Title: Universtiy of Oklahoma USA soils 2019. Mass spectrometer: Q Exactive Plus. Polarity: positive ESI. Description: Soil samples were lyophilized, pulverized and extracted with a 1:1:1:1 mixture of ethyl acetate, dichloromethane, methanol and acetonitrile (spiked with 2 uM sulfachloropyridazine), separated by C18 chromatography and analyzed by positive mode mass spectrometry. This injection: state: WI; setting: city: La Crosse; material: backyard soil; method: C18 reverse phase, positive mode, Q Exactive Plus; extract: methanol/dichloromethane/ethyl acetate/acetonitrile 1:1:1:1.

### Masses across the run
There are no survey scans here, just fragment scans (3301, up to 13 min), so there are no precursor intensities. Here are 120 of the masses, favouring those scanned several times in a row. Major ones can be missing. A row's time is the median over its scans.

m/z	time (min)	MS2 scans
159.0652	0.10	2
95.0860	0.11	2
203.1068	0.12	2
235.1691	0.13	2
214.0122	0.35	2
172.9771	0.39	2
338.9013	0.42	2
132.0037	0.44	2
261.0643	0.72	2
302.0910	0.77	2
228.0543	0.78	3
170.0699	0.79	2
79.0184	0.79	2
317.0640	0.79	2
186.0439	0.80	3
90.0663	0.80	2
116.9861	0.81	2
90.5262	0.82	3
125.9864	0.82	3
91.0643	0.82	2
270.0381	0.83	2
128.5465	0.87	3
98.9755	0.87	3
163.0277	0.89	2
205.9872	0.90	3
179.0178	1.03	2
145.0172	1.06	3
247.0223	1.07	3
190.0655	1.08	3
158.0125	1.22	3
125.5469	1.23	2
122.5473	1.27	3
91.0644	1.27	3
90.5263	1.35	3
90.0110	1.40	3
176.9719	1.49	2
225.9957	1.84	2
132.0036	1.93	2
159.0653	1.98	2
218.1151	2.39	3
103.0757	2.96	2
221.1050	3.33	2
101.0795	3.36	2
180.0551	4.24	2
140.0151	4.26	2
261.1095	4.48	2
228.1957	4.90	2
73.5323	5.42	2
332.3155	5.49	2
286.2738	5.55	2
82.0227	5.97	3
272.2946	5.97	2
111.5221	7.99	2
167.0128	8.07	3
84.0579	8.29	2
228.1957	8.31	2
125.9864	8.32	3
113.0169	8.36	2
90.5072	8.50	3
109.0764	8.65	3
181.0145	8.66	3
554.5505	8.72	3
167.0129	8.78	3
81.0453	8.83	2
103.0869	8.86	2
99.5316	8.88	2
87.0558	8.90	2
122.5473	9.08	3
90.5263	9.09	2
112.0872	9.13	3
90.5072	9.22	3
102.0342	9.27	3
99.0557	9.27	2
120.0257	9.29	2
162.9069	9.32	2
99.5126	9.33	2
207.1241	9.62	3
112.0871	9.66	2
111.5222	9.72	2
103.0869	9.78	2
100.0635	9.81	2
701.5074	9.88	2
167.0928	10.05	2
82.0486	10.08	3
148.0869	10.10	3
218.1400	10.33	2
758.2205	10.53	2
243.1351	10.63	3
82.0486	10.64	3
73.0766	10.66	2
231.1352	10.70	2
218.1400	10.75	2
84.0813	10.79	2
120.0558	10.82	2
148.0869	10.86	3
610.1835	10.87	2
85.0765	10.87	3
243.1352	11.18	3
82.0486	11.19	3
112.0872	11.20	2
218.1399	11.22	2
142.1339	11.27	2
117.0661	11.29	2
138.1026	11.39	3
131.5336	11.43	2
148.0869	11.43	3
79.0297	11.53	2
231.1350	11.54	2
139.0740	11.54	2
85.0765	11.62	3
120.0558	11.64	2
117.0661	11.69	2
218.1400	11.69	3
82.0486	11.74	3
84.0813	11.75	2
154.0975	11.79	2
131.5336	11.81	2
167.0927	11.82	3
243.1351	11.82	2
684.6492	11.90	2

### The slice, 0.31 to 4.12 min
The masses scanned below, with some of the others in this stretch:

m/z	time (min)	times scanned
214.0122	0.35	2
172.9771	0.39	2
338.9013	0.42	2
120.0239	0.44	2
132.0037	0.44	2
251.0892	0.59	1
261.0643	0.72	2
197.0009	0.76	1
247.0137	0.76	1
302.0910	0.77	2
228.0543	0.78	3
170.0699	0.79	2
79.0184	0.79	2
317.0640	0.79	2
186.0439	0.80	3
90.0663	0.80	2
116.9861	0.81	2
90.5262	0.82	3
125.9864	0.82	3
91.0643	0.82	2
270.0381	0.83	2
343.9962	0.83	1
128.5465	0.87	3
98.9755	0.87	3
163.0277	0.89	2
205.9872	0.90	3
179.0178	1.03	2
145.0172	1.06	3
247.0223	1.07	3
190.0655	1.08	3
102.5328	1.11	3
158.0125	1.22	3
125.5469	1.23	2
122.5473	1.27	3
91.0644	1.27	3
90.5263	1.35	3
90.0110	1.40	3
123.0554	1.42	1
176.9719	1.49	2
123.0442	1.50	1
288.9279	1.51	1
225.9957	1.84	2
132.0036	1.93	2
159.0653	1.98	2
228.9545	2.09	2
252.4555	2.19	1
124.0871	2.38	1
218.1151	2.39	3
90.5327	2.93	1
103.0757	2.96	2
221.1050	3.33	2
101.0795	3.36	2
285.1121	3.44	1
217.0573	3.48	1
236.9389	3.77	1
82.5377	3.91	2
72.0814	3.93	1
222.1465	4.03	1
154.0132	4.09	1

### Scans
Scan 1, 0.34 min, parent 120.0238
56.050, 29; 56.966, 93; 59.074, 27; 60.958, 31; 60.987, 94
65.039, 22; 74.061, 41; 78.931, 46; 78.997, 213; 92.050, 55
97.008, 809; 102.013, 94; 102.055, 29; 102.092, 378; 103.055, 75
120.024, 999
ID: Mass differences fit H2O to 102.013. Formula: undetermined. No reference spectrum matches.

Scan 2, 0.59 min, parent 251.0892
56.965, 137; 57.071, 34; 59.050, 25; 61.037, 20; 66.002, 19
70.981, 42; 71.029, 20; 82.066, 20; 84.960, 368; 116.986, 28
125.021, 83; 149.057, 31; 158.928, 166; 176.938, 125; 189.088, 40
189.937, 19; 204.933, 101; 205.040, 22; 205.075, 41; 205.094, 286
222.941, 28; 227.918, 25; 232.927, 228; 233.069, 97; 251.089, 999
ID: By mass alone: 59.050 C3H7O+, 57.071 C4H9+. Formula: undetermined. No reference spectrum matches.

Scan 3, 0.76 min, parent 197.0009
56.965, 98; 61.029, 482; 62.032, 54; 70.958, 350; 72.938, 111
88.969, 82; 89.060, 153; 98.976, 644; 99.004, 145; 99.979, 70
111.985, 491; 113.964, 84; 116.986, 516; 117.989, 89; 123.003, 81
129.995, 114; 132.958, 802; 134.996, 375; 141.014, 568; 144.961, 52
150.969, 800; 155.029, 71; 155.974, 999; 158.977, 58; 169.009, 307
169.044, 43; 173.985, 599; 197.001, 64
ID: Likely iron adduct ion: FeC6H9N2O2+.

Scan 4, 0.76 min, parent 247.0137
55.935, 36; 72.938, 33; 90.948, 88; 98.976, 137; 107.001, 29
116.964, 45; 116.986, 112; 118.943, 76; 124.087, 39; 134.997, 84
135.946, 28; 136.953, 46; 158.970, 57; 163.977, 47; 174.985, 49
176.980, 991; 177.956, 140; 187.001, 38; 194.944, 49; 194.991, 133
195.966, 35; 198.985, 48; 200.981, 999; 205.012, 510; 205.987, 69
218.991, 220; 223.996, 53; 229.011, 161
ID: Likely inorganic or metal-containing ion.

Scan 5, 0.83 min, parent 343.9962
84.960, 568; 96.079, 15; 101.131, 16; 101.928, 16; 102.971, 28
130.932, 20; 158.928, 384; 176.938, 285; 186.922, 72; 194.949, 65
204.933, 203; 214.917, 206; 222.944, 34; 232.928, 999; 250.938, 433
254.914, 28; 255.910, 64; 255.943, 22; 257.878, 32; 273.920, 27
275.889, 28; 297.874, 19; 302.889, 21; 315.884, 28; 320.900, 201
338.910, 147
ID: Likely inorganic or metal-containing ion.

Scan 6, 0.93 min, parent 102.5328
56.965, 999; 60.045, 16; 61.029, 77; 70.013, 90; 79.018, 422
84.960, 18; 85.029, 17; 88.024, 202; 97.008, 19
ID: Formula: undetermined. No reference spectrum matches.

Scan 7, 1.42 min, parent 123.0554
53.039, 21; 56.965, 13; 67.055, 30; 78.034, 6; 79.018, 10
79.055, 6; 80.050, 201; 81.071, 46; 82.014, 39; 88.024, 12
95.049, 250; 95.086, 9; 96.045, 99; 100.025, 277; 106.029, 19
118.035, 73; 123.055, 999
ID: Likely formula C6H6N2O ([M+H]+, ion C6H7N2O+).

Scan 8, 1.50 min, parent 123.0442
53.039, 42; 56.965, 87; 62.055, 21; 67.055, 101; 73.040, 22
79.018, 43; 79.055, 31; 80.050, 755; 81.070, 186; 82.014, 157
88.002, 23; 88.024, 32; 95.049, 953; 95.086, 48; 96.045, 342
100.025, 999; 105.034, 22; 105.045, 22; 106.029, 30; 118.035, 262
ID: Likely formula C7H6O2 ([M+H]+, ion C7H7O2+).

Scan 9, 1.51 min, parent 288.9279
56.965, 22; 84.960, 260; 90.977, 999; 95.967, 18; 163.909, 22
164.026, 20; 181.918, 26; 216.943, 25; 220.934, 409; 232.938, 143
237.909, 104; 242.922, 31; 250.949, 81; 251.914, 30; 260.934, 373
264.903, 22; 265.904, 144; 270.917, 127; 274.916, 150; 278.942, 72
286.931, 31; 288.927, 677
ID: Likely inorganic or metal-containing ion.

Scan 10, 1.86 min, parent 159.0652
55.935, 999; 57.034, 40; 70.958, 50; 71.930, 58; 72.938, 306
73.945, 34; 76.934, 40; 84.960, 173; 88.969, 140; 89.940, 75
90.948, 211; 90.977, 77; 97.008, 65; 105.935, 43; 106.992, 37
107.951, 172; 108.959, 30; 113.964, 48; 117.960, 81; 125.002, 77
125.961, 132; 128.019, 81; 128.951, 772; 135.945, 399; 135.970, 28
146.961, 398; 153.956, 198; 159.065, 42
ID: Ion formula probably C7H11O4+. A better scan would help confirm this. Much of the strong signal is not assigned to this ion.

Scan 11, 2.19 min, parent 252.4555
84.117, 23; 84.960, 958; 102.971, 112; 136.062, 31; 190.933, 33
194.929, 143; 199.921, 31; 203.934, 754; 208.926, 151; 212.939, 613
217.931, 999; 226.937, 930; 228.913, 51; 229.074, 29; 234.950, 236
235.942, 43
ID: Likely inorganic or metal-containing ion.

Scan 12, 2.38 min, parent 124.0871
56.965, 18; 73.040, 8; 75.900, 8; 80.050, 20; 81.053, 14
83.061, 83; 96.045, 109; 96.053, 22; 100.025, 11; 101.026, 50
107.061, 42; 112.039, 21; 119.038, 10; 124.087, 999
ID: The ion is C6H10N3+.

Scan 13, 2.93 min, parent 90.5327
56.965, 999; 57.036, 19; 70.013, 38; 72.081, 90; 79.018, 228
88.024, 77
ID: Formula: undetermined. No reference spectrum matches.

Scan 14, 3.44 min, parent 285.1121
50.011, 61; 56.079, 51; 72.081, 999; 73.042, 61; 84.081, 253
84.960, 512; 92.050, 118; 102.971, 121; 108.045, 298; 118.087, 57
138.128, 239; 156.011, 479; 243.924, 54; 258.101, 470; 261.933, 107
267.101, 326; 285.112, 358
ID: Mass differences fit H2O to 267.101, HCN to 258.101. By mass alone: 138.128 C9H16N+, 118.087 C5H12NO2+, 92.050 C6H6N+, 84.081 C5H10N+, 72.081 C4H10N+. Often a marker: 84.081 (lysine or pipecolate immonium); isomers are possible. Formula: undetermined. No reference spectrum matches.

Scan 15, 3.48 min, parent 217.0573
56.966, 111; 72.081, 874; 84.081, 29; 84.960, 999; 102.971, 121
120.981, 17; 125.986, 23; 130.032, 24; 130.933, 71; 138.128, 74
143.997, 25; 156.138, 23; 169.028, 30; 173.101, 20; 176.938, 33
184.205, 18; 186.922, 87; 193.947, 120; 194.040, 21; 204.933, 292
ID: Formula: undetermined. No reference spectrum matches.

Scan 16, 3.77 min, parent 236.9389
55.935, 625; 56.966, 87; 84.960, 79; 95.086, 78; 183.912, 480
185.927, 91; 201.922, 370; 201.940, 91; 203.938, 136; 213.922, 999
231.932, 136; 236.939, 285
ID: Likely inorganic or metal-containing ion.

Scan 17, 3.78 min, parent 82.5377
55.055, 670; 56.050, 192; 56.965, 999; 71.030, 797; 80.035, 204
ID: Formula: undetermined. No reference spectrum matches.

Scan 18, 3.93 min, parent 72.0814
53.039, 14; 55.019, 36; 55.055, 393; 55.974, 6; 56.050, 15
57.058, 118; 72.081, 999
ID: Ion formula probably C4H10N+.
Peak formulas, by exact mass:
  55.055 C4H7+ (NH3 lost)
  72.081 precursor

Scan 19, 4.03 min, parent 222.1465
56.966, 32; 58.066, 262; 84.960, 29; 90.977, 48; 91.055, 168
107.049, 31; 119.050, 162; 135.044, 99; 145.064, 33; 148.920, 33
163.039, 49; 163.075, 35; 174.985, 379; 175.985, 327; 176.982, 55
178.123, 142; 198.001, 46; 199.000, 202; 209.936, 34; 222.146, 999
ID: Ion formula probably C11H21NNaO2+.

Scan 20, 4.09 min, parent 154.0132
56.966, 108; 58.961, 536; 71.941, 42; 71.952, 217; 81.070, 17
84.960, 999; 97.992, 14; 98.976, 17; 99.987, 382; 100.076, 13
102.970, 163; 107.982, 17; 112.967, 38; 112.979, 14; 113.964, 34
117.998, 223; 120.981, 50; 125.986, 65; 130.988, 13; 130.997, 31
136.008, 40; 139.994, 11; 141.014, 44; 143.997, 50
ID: Likely inorganic or metal-containing ion.

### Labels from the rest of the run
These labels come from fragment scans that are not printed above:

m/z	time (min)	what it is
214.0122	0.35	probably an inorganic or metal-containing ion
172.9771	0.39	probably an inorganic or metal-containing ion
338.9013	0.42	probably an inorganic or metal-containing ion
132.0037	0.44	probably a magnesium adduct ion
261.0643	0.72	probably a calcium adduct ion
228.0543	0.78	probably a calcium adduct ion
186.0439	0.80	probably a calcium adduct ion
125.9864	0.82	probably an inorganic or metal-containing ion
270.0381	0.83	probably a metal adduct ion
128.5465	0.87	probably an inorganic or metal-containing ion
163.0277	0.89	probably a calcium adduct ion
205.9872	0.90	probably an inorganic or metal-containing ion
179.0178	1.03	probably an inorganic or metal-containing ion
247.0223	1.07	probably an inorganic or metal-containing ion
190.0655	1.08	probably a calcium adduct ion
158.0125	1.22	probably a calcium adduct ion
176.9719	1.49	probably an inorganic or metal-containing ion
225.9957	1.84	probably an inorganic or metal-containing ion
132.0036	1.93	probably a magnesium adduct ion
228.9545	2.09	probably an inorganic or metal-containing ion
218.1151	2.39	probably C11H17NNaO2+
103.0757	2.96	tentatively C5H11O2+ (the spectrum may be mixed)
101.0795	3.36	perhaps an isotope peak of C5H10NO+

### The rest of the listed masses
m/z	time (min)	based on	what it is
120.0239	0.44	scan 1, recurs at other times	unknown (perhaps background, or a peak's tail)
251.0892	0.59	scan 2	unknown
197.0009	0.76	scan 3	probably an iron adduct ion
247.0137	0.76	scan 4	probably an inorganic or metal-containing ion
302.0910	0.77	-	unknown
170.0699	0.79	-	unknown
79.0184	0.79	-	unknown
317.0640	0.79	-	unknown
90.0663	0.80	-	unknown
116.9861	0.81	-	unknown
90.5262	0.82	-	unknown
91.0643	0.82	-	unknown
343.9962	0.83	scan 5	probably an inorganic or metal-containing ion
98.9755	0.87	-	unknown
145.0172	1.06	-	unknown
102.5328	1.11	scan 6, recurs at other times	unknown (perhaps background, or a peak's tail)
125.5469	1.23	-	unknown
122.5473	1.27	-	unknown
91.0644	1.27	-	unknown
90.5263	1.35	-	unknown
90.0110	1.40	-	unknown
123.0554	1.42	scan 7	probably C6H6N2O [M+H]+
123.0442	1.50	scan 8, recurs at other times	probably C7H6O2 [M+H]+ (perhaps background, or a peak's tail)
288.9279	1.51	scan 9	probably an inorganic or metal-containing ion
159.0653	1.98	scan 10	tentatively C7H11O4+ (the spectrum may be mixed)
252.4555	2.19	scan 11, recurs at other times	probably an inorganic or metal-containing ion (perhaps background, or a peak's tail)
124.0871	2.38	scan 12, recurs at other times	probably C6H10N3+ (perhaps background, or a peak's tail)
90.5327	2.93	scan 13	unknown
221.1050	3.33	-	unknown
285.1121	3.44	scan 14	unknown
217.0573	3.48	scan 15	unknown
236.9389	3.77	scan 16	probably an inorganic or metal-containing ion
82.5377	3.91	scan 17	unknown
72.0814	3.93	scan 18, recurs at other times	tentatively C4H10N+ (perhaps background, or a peak's tail)
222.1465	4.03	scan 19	tentatively C11H21NNaO2+
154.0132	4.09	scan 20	probably an inorganic or metal-containing ion